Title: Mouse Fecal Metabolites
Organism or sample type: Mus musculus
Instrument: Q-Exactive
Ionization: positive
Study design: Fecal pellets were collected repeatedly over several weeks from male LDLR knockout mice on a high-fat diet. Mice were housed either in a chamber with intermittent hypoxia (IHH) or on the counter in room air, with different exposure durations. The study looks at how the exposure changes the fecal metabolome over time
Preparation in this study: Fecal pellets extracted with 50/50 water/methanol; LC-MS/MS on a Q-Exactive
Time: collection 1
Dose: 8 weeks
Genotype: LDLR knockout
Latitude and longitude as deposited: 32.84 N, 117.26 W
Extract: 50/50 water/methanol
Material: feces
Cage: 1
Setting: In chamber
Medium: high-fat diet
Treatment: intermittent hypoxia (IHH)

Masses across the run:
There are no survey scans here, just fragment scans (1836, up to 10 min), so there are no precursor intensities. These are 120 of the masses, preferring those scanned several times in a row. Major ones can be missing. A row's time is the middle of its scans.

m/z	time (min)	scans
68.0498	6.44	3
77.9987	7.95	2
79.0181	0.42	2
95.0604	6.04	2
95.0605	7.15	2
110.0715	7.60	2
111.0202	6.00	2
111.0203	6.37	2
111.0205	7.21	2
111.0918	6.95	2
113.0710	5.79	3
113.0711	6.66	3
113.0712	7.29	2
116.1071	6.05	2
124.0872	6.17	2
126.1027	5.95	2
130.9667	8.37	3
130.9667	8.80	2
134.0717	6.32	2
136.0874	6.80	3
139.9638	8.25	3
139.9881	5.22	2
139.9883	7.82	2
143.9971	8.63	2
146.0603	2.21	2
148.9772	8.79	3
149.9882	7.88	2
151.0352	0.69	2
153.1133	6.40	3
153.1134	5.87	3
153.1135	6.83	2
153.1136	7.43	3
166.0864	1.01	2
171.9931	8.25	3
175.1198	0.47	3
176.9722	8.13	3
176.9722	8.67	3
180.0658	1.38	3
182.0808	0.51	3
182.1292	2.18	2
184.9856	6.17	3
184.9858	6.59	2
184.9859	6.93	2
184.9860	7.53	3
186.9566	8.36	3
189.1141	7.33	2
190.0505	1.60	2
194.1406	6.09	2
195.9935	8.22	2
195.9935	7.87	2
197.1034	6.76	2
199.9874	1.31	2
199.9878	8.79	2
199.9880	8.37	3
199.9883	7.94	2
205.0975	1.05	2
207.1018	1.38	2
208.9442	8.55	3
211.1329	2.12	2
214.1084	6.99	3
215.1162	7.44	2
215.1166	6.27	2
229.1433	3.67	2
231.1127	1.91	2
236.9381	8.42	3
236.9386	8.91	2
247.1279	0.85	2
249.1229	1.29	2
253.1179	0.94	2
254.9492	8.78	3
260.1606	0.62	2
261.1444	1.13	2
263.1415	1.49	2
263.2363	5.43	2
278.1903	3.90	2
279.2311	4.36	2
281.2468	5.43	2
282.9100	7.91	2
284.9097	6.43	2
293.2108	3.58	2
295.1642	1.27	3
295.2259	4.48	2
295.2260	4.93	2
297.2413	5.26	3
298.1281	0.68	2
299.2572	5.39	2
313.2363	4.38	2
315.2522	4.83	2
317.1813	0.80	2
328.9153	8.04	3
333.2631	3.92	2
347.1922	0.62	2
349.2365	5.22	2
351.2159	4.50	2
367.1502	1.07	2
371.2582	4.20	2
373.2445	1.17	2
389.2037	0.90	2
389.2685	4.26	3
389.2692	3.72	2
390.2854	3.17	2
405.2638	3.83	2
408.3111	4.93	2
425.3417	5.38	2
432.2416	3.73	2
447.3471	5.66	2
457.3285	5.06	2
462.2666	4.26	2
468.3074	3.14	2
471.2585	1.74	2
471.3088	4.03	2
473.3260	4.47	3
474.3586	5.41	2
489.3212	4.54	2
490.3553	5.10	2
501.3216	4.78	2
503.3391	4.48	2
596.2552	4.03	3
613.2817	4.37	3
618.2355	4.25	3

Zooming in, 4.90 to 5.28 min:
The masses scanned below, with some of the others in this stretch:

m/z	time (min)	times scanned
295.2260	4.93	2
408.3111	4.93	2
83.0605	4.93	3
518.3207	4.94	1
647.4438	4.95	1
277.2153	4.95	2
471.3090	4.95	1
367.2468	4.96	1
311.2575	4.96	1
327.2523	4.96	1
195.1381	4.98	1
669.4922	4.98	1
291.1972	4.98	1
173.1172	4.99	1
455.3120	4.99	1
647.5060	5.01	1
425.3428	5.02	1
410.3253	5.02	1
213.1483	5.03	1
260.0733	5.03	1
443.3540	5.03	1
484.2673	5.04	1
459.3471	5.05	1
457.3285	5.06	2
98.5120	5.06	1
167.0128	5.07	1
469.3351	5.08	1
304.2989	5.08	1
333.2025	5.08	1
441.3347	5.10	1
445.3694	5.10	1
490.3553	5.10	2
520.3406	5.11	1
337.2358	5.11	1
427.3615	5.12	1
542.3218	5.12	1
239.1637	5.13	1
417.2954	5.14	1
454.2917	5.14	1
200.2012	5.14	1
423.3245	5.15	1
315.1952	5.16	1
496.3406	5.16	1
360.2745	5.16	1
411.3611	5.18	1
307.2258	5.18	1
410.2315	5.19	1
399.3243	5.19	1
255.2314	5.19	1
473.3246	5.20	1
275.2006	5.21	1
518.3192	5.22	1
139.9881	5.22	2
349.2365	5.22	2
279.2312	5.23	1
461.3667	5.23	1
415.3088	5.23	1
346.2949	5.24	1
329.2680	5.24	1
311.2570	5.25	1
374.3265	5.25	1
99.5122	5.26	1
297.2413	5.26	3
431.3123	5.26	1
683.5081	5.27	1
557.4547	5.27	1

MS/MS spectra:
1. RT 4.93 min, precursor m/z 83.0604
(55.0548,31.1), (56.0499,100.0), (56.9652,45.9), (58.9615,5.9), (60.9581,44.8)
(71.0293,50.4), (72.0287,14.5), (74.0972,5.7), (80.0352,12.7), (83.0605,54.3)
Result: Ion formula C4H7N2+; adduct and structure open. A better scan would help confirm this.

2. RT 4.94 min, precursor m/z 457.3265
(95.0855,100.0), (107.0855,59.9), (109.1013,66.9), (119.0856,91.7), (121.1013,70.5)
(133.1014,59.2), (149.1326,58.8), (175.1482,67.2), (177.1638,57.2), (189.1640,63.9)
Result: Ion formula C29H45O4+; adduct and structure open. A better scan would help confirm this. Estimated probability 0.91.
Peaks: m/z 95.0855 C7H11+ | m/z 107.0855 C8H11+ | m/z 109.1013 C8H13+ | m/z 119.0856 C9H11+ | m/z 133.1014 C10H13+ | m/z 149.1326 C11H17+ | m/z 175.1482 C13H19+ | m/z 177.1638 C13H21+ | m/z 189.1640 C14H21+

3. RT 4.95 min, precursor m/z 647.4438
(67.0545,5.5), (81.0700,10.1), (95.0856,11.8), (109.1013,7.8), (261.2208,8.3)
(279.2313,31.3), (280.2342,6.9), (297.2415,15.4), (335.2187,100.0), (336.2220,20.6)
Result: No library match. No formula scored well. Low-mass fragments fit 109.1013 C8H13+, 95.0856 C7H11+, 81.0700 C6H9+, 67.0545 C5H7+.

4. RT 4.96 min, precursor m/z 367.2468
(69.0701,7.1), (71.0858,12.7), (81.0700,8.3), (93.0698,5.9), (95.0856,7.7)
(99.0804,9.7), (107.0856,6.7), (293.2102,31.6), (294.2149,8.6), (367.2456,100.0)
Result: Ion formula C21H35O5+; adduct and structure open. Estimated probability 0.96.
Peaks: m/z 69.0701 C5H9+ | m/z 71.0858 C5H11+ | m/z 81.0700 C6H9+ | m/z 93.0698 C7H9+ | m/z 95.0856 C7H11+ | m/z 99.0804 C6H11O+ | m/z 107.0856 C8H11+ | m/z 293.2102 C18H29O3+ loss of C3H6O2 | m/z 367.2456 C21H35O5+ precursor

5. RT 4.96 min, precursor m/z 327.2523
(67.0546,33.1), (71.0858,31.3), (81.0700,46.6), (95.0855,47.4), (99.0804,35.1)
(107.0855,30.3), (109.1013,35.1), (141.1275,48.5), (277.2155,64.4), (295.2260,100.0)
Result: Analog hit: FA 18:1;O methyl ester | [M+H-H2O]+ | delta +31.9898 | +O2. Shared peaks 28, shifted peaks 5. Ion formula C19H35O4+. Treat the relationship as a lead only.
Peaks: m/z 67.0546 C5H7+ | m/z 71.0858 C5H11+ | m/z 81.0700 C6H9+ | m/z 95.0855 C7H11+ | m/z 107.0855 C8H11+ | m/z 109.1013 C8H13+ | m/z 277.2155 C18H29O2+ | m/z 295.2260 C18H31O3+ loss of CH4O

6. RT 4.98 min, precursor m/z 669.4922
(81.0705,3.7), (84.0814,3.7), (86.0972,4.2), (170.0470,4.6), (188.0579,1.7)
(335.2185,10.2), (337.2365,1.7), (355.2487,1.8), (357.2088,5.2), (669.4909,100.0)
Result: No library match. No formula scored well. Low-mass fragments fit 86.0972 C5H12N+, 84.0814 C5H10N+, 81.0705 C6H9+. Commonly read as 86.0972 (leucine or isoleucine immonium), 84.0814 (lysine or pipecolate immonium), though other structures fit.

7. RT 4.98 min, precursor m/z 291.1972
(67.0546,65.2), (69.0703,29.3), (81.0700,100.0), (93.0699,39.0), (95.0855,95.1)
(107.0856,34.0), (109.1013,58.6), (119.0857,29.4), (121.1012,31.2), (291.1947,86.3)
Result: Ion formula C18H27O3+; adduct and structure open. Estimated probability 0.99.
Peaks: m/z 67.0546 C5H7+ | m/z 69.0703 C5H9+ | m/z 81.0700 C6H9+ | m/z 93.0699 C7H9+ | m/z 95.0855 C7H11+ | m/z 107.0856 C8H11+ | m/z 109.1013 C8H13+ | m/z 119.0857 C9H11+ | m/z 291.1947 C18H27O3+ precursor

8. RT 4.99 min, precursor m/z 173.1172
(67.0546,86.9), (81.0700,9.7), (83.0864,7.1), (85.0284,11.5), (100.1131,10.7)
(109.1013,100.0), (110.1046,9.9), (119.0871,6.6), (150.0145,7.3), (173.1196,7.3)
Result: Ion C9H17O3+, likely [M+H]+ of C9H16O3; structure open. Estimated probability 0.94.
Peaks: m/z 67.0546 C5H7+ | m/z 81.0700 C6H9+ loss of C3H8O3 | m/z 83.0864 C6H11+ loss of C3H6O3 | m/z 85.0284 C4H5O2+ loss of C5H12O | m/z 109.1013 C8H13+ loss of CH2O2 + H2O | m/z 119.0871 C9H11+ loss of 3 H2O

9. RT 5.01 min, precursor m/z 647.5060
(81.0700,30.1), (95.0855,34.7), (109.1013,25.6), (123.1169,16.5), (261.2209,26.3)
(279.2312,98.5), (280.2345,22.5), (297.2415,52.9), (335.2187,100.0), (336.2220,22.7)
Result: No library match. No formula scored well. Low-mass fragments fit 123.1169 C9H15+, 109.1013 C8H13+, 81.0700 C6H9+.

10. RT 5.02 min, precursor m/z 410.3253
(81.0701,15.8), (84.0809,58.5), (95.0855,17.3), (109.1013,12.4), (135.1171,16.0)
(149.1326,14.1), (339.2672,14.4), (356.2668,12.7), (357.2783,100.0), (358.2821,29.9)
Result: Ion formula C24H44NO4+; adduct and structure open. Estimated probability 1.00. Likely class: Steroids and steroid derivatives.
Peaks: m/z 81.0701 C6H9+ | m/z 95.0855 C7H11+ | m/z 109.1013 C8H13+ | m/z 135.1171 C10H15+ | m/z 149.1326 C11H17+ | m/z 339.2672 C24H35O+ | m/z 357.2783 C24H37O2+ loss of 2 H2O + NH3

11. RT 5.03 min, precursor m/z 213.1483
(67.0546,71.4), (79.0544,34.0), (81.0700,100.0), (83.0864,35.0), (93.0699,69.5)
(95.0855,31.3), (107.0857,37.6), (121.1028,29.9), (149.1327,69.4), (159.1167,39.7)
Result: Ion formula C12H21O3+; adduct and structure open. Estimated probability 1.00.
Structure candidates for C12H22O4 [M+H-H2O]+, most likely first: Dodecanedioic acid, O=C(O)CCCCCCCCCCC(=O)O (0.13) | not listed (0.87)
Peaks: m/z 67.0546 C5H7+ | m/z 79.0544 C6H7+ | m/z 81.0700 C6H9+ | m/z 83.0864 C6H11+ | m/z 93.0699 C7H9+ | m/z 95.0855 C7H11+ | m/z 107.0857 C8H11+ | m/z 149.1327 C11H17+ loss of CH2O2 + H2O | m/z 159.1167 C12H15+ loss of 3 H2O

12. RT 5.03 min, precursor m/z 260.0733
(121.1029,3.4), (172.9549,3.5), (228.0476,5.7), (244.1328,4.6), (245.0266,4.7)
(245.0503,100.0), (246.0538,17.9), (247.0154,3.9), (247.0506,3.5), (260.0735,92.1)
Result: Best ion formula, uncertain: C14H14NO2S+. Estimated probability 0.53.
Peaks: m/z 228.0476 C13H10NOS+ loss of CH4O | m/z 260.0735 C14H14NO2S+ precursor

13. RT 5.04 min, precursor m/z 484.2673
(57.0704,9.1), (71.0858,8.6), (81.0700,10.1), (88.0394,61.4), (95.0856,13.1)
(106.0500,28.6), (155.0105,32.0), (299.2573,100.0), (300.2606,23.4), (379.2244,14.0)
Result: A weak lead: LPS 15:0, C21H42NO9P, [M+H]+. Estimated probability 0.59.
Peaks: m/z 57.0704 C4H9+ | m/z 71.0858 C5H11+ | m/z 81.0700 C6H9+ | m/z 88.0394 C3H6NO2+ | m/z 95.0856 C7H11+ | m/z 106.0500 C3H8NO3+ | m/z 155.0105 C3H8O5P+ | m/z 299.2573 C18H35O3+ | m/z 379.2244 C18H36O6P+

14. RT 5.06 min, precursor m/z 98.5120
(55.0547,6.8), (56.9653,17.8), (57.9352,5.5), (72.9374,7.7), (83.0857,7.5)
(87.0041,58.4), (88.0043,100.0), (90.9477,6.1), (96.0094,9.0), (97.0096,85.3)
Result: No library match. No formula scored well.

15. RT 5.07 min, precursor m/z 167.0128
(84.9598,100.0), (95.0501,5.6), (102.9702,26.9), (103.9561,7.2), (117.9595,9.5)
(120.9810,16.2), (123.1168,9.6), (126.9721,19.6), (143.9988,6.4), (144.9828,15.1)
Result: Reads as inorganic or metal-containing ion. Estimated probability 0.80.

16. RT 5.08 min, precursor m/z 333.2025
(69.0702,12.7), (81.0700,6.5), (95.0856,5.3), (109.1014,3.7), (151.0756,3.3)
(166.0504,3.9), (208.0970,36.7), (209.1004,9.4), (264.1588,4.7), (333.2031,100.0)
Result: Best ion formula, uncertain: C18H30NaO4+.

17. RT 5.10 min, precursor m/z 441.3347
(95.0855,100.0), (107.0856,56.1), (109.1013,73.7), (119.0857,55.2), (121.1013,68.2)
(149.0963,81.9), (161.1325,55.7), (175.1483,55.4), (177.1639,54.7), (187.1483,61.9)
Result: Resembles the [M+H-2H2O]+ spectrum of Obeticholic acid (CCC1C(O)C2C3CCC(C(C)CCC(=O)O)C3(C)CCC2C2(C)CCC(O)CC12, m/z 385.3101); the precursor differs by +C3H4O. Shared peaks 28, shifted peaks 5. Ion formula C29H45O3+. The link is tentative.
Peaks: m/z 95.0855 C7H11+ | m/z 107.0856 C8H11+ | m/z 109.1013 C8H13+ | m/z 119.0857 C9H11+ | m/z 149.0963 C10H13O+ | m/z 161.1325 C12H17+ | m/z 175.1483 C13H19+ | m/z 177.1639 C13H21+ | m/z 187.1483 C14H19+

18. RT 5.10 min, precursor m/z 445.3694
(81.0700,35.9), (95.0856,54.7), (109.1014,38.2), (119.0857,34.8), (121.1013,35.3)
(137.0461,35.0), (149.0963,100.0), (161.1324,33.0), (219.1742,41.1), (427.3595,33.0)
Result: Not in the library, but it fragments like Allobetulin (CC1(C)CCC23CCC4(C)C(CCC5C6(C)CCC(O)C(C)(C)C6CCC54C)C2C1OC3) offset by +1.9793 = +O -CH2. (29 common, 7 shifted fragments) Ion C29H49O3+, neutral C29H48O3. The link is tentative.
Peaks: m/z 81.0700 C6H9+ | m/z 95.0856 C7H11+ | m/z 109.1014 C8H13+ | m/z 119.0857 C9H11+ | m/z 149.0963 C10H13O+ | m/z 161.1324 C12H17+ | m/z 219.1742 C15H23O+ | m/z 427.3595 C29H47O2+ loss of H2O

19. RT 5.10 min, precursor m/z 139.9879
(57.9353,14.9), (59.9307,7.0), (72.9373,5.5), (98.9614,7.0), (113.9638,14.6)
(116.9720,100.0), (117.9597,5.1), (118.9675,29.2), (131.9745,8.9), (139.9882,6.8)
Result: Reads as inorganic or metal-containing ion. Estimated probability 0.80.

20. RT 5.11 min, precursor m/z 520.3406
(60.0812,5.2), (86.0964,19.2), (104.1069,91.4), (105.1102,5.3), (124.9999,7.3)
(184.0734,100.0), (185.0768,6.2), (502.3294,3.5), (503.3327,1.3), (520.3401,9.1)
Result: LPC 18:2, C26H50NO7P, [M+H]+; lysophosphatidylcholine by its class-specific fragments. Double-bond position and branching are not determined.
Peaks: m/z 60.0812 C3H10N+ | m/z 86.0964 C5H12N+ | m/z 104.1069 C5H14NO+ | m/z 124.9999 C2H6O4P+ | m/z 184.0734 C5H15NO4P+ | m/z 520.3401 C26H51NO7P+ precursor

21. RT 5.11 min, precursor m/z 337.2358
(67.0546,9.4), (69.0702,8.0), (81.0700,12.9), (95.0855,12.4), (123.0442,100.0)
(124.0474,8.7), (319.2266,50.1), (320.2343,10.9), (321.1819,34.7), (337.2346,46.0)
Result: Ion C20H33O4+, likely [M+H]+ of C20H32O4; structure open. Estimated probability 0.70.
Peaks: m/z 67.0546 C5H7+ | m/z 69.0702 C5H9+ | m/z 81.0700 C6H9+ | m/z 95.0855 C7H11+ | m/z 123.0442 C7H7O2+ | m/z 319.2266 C20H31O3+ loss of H2O | m/z 337.2346 C20H33O4+ precursor

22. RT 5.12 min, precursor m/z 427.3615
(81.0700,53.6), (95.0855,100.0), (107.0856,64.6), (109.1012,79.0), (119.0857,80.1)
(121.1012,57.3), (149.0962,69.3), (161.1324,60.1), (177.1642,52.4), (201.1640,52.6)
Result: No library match. Tentative formulas, best first: C23H47N4O3+ 0.51. The first would be C23H46N4O3 as [M+H]+. Assuming C23H47N4O3+: fragments: 201.1640 C15H21+, 177.1642 C13H21+, 161.1324 C12H17+, 149.0962 C10H13O+, 119.0857 C9H11+, 109.1012 C8H13+, 107.0856 C8H11+, 95.0855 C7H11+, 81.0700 C6H9+.

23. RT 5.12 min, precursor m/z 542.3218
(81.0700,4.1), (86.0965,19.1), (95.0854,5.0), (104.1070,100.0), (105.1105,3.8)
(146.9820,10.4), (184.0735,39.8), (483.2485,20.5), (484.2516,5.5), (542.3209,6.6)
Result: Comes out with scan 20, and together they fit one molecule, C26H50NO7P, as [M+H]+ there and [M+Na]+ here. So this ion is probably C26H50NNaO7P+.
Peaks: m/z 81.0700 C6H9+ | m/z 86.0965 C5H12N+ | m/z 95.0854 C7H11+ | m/z 104.1070 C5H14NO+ | m/z 146.9820 C2H5NaO4P+ | m/z 483.2485 C23H41NaO7P+ loss of C3H9N | m/z 542.3209 C26H50NNaO7P+ precursor

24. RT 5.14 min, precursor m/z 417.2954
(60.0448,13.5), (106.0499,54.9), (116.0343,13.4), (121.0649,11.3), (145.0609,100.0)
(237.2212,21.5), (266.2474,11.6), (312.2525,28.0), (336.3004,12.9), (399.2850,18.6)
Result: Ion C21H41N2O6+, likely [M+H]+ of C21H40N2O6; structure open. Estimated probability 0.99. Likely class: Carboxylic acids and derivatives.
Structure candidates for C21H40N2O6 [M+H]+, most likely first: CCCCCCCCCCCCCC(O)CC(=O)NCC(=O)NC(CO)C(=O)O (in silico) (0.15) | CC(C)CCCCCCCCCCC(O)CC(=O)NCC(=O)NC(CO)C(=O)O (in silico) (0.06) | not listed (0.79)
Peaks: m/z 60.0448 C2H6NO+ | m/z 106.0499 C3H8NO3+ | m/z 116.0343 C4H6NO3+ | m/z 121.0649 C8H9O+ | m/z 145.0609 C5H9N2O3+ | m/z 237.2212 C16H29O+ | m/z 266.2474 C17H32NO+ | m/z 312.2525 C18H34NO3+ | m/z 399.2850 C21H39N2O5+ loss of H2O

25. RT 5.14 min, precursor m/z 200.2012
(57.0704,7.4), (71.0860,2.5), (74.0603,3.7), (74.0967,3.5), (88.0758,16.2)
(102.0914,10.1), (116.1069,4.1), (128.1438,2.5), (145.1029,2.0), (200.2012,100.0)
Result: Ion C12H26NO+, likely [M+H]+ of C12H25NO; structure open. Estimated probability 0.96. Likely class: Fatty Acyls.
Structure candidates for C12H25NO [M+H]+, most likely first: Dodecanamide, CCCCCCCCCCCC(N)=O (0.38) | N,N-Dimethyldecanamide, CCCCCCCCCC(=O)N(C)C (0.06) | not listed (0.56)
Peaks: m/z 57.0704 C4H9+ | m/z 71.0860 C5H11+ | m/z 74.0603 C3H8NO+ | m/z 74.0967 C4H12N+ | m/z 88.0758 C4H10NO+ | m/z 102.0914 C5H12NO+ loss of C7H14 | m/z 116.1069 C6H14NO+ loss of C6H12 | m/z 128.1438 C8H18N+ loss of C4H8O | m/z 200.2012 C12H26NO+ precursor

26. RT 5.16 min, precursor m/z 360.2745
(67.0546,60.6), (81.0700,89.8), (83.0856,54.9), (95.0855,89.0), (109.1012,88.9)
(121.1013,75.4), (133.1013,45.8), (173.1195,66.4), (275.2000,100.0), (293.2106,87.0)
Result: Ion formula C19H38NO5+; adduct and structure open. Estimated probability 1.00. Likely class: Fatty Acyls.
Peaks: m/z 67.0546 C5H7+ | m/z 81.0700 C6H9+ | m/z 83.0856 C6H11+ | m/z 95.0855 C7H11+ | m/z 109.1012 C8H13+ | m/z 133.1013 C10H13+ | m/z 275.2000 C18H27O2+ | m/z 293.2106 C18H29O3+

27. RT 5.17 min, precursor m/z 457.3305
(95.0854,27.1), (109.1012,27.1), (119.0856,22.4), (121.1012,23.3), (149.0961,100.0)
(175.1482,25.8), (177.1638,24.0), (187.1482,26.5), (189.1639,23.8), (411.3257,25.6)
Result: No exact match. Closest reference: Betulonic acid, C=C(C)C1CCC2(C(=O)O)CCC3(C)C(CCC4C5(C)CCC(=O)C(C)(C)C5CCC43C)C12 ([M+H]+ 455.3520), shifted by +1.9793 (+O -CH2). (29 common, 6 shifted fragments) Likely C29H44O4, observed as [M+H]+. The scaffold is a hypothesis.
Peaks: m/z 95.0854 C7H11+ | m/z 109.1012 C8H13+ | m/z 119.0856 C9H11+ | m/z 149.0961 C10H13O+ | m/z 175.1482 C13H19+ | m/z 177.1638 C13H21+ | m/z 187.1482 C14H19+ | m/z 189.1639 C14H21+ | m/z 411.3257 C28H43O2+ loss of CH2O2

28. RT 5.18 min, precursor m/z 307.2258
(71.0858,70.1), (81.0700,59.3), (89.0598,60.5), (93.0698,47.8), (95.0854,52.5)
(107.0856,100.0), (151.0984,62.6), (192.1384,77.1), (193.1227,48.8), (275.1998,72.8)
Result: Ion formula C19H31O3+; adduct and structure open. Estimated probability 1.00.
Peaks: m/z 71.0858 C5H11+ | m/z 81.0700 C6H9+ | m/z 93.0698 C7H9+ | m/z 95.0854 C7H11+ | m/z 107.0856 C8H11+ | m/z 193.1227 C12H17O2+ | m/z 275.1998 C18H27O2+ loss of CH4O

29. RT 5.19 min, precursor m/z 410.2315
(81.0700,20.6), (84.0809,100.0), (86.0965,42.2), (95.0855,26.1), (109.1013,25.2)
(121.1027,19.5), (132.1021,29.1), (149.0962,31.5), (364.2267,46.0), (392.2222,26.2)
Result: Ion formula C25H32NO4+; adduct and structure open. Estimated probability 0.98.
Peaks: m/z 81.0700 C6H9+ | m/z 84.0809 C5H10N+ | m/z 86.0965 C5H12N+ | m/z 95.0855 C7H11+ | m/z 109.1013 C8H13+ | m/z 132.1021 C6H14NO2+ | m/z 149.0962 C10H13O+ | m/z 364.2267 C24H30NO2+ loss of CH2O2 | m/z 392.2222 C25H30NO3+ loss of H2O

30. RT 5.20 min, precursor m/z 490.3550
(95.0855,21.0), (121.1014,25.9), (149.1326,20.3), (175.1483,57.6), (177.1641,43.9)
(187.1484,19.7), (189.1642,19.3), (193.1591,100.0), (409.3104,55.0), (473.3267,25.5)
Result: Ion C29H48NO5+, likely [M+NH4]+ of C29H44O5; structure open. Estimated probability 0.94.
Peaks: m/z 95.0855 C7H11+ | m/z 149.1326 C11H17+ | m/z 175.1483 C13H19+ | m/z 177.1641 C13H21+ | m/z 187.1484 C14H19+ | m/z 189.1642 C14H21+ | m/z 193.1591 C13H21O+ | m/z 409.3104 C28H41O2+ | m/z 473.3267 C29H45O5+ loss of NH3

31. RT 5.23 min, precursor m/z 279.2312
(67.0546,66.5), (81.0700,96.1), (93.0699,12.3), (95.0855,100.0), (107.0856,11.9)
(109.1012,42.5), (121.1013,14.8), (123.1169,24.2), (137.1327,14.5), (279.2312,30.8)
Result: Ion formula C18H31O2+; adduct and structure open. Estimated probability 1.00. Likely class: Fatty Acyls.
Peaks: m/z 67.0546 C5H7+ | m/z 81.0700 C6H9+ | m/z 93.0699 C7H9+ | m/z 95.0855 C7H11+ | m/z 107.0856 C8H11+ | m/z 109.1012 C8H13+ | m/z 123.1169 C9H15+ | m/z 137.1327 C10H17+ | m/z 279.2312 C18H31O2+ precursor

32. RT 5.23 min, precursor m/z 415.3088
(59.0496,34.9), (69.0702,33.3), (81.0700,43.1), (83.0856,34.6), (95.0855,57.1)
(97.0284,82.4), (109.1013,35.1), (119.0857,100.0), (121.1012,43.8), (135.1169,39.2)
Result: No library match. Tentative formulas, best first: C24H39N4O2+ 0.08. Low-mass fragments fit 135.1169 C10H15+, 119.0857 C9H11+, 109.1013 C8H13+, 83.0856 C6H11+, 81.0700 C6H9+, 69.0702 C5H9+, 59.0496 C3H7O+.

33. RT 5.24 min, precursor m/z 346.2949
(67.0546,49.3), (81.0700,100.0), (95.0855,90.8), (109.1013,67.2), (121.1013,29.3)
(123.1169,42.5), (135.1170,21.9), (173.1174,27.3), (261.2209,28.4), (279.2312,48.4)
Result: Ion C19H40NO4+, likely [M+NH4]+ of C19H36O4; structure open. Estimated probability 0.94.
Peaks: m/z 67.0546 C5H7+ | m/z 81.0700 C6H9+ | m/z 95.0855 C7H11+ | m/z 109.1013 C8H13+ | m/z 123.1169 C9H15+ | m/z 135.1170 C10H15+ | m/z 173.1174 C9H17O3+ | m/z 261.2209 C18H29O+ | m/z 279.2312 C18H31O2+

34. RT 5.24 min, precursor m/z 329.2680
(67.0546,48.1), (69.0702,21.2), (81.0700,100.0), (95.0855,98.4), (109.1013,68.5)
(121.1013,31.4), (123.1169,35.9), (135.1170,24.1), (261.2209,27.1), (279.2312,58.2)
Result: Comes out with scan 33, and together they fit one molecule, C19H36O4, as [M+NH4]+ there and [M+H]+ here. That would make the ion C19H37O4+.
Peaks: m/z 67.0546 C5H7+ | m/z 69.0702 C5H9+ | m/z 81.0700 C6H9+ | m/z 95.0855 C7H11+ | m/z 109.1013 C8H13+ | m/z 123.1169 C9H15+ | m/z 135.1170 C10H15+ | m/z 261.2209 C18H29O+ | m/z 279.2312 C18H31O2+

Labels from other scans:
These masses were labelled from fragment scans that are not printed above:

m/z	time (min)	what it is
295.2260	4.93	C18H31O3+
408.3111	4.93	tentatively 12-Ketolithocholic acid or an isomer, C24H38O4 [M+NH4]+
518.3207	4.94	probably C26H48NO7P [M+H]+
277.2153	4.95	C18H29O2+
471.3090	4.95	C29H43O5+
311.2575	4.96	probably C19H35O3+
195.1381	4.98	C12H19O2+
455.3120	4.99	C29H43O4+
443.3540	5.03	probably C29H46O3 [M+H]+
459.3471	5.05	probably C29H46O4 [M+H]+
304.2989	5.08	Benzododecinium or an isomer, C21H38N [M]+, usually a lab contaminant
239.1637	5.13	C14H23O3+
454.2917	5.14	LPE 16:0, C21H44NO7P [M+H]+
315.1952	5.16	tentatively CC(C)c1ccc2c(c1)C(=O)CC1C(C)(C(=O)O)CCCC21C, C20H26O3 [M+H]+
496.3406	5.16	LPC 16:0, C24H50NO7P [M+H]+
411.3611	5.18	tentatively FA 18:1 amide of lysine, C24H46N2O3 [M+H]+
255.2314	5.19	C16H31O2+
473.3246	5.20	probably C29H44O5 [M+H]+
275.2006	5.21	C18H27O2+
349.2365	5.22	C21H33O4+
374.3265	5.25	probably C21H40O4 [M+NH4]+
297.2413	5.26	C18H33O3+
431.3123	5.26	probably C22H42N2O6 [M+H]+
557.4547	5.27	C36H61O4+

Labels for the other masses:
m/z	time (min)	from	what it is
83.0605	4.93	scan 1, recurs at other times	probably C4H7N2+ (perhaps background, or a peak's tail)
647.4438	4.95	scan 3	unassigned
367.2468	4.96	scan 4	C21H35O5+
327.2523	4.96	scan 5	C19H35O4+
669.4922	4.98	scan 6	unassigned
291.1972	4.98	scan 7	C18H27O3+
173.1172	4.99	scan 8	probably C9H16O3 [M+H]+
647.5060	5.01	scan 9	unassigned
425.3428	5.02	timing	probably [M+H-H2O]+ of the molecule that gives 443.3540 (C29H46O3)
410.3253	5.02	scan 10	C24H44NO4+
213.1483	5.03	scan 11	C12H21O3+
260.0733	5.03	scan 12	tentatively C14H14NO2S+
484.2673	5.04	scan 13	tentatively LPS 15:0, C21H42NO9P [M+H]+
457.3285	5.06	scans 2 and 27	probably C29H44O4 [M+H]+
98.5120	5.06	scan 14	unassigned
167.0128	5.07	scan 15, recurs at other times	probably an inorganic or metal-containing ion (perhaps background, or a peak's tail)
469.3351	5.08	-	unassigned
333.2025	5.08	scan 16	tentatively C18H30NaO4+
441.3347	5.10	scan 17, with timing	probably [M+H-H2O]+ of the molecule that gives 459.3471 (C29H46O4)
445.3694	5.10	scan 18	C29H49O3+
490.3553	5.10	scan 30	probably C29H44O5 [M+NH4]+
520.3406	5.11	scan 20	LPC 18:2, C26H50NO7P [M+H]+
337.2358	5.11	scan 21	probably C20H32O4 [M+H]+
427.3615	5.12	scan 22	unassigned
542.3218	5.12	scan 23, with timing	probably [M+Na]+ of the molecule that gives 520.3406 (LPC 18:2)
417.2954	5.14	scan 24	probably C21H40N2O6 [M+H]+
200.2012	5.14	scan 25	probably C12H25NO [M+H]+
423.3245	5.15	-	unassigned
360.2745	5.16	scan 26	C19H38NO5+
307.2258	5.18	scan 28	C19H31O3+
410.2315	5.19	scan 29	C25H32NO4+
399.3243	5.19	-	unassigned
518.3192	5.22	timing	probably [M+Na]+ of the molecule that gives 496.3406 (LPC 16:0)
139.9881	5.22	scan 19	probably an inorganic or metal-containing ion
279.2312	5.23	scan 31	C18H31O2+
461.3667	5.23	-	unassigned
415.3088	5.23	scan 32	unassigned
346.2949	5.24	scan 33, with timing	probably [M+NH4]+ of the molecule that gives 329.2680 (C19H36O4)
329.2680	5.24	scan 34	probably C19H36O4 [M+H]+
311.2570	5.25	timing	probably [M+H-H2O]+ of the molecule that gives 329.2680 (C19H36O4)
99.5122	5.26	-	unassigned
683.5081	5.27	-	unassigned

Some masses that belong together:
- At 5.03 min, 2 masses probably come from one molecule, C29H46O3: 443.3540 [M+H]+ and 425.3428 [M+H-H2O]+.
- At 5.05 min, 2 masses probably come from one molecule, C29H46O4: 459.3471 [M+H]+ and 441.3347 [M+H-H2O]+.
- At 5.11 min, 2 masses probably come from one molecule, LPC 18:2 (C26H50NO7P): 520.3406 [M+H]+ and 542.3218 [M+Na]+.
- At 5.16 min, 2 masses probably come from one molecule, LPC 16:0 (C24H50NO7P): 496.3406 [M+H]+ and 518.3192 [M+Na]+.
- At 5.24 min, 3 masses probably come from one molecule, C19H36O4: 329.2680 [M+H]+, 346.2949 [M+NH4]+ and 311.2570 [M+H-H2O]+.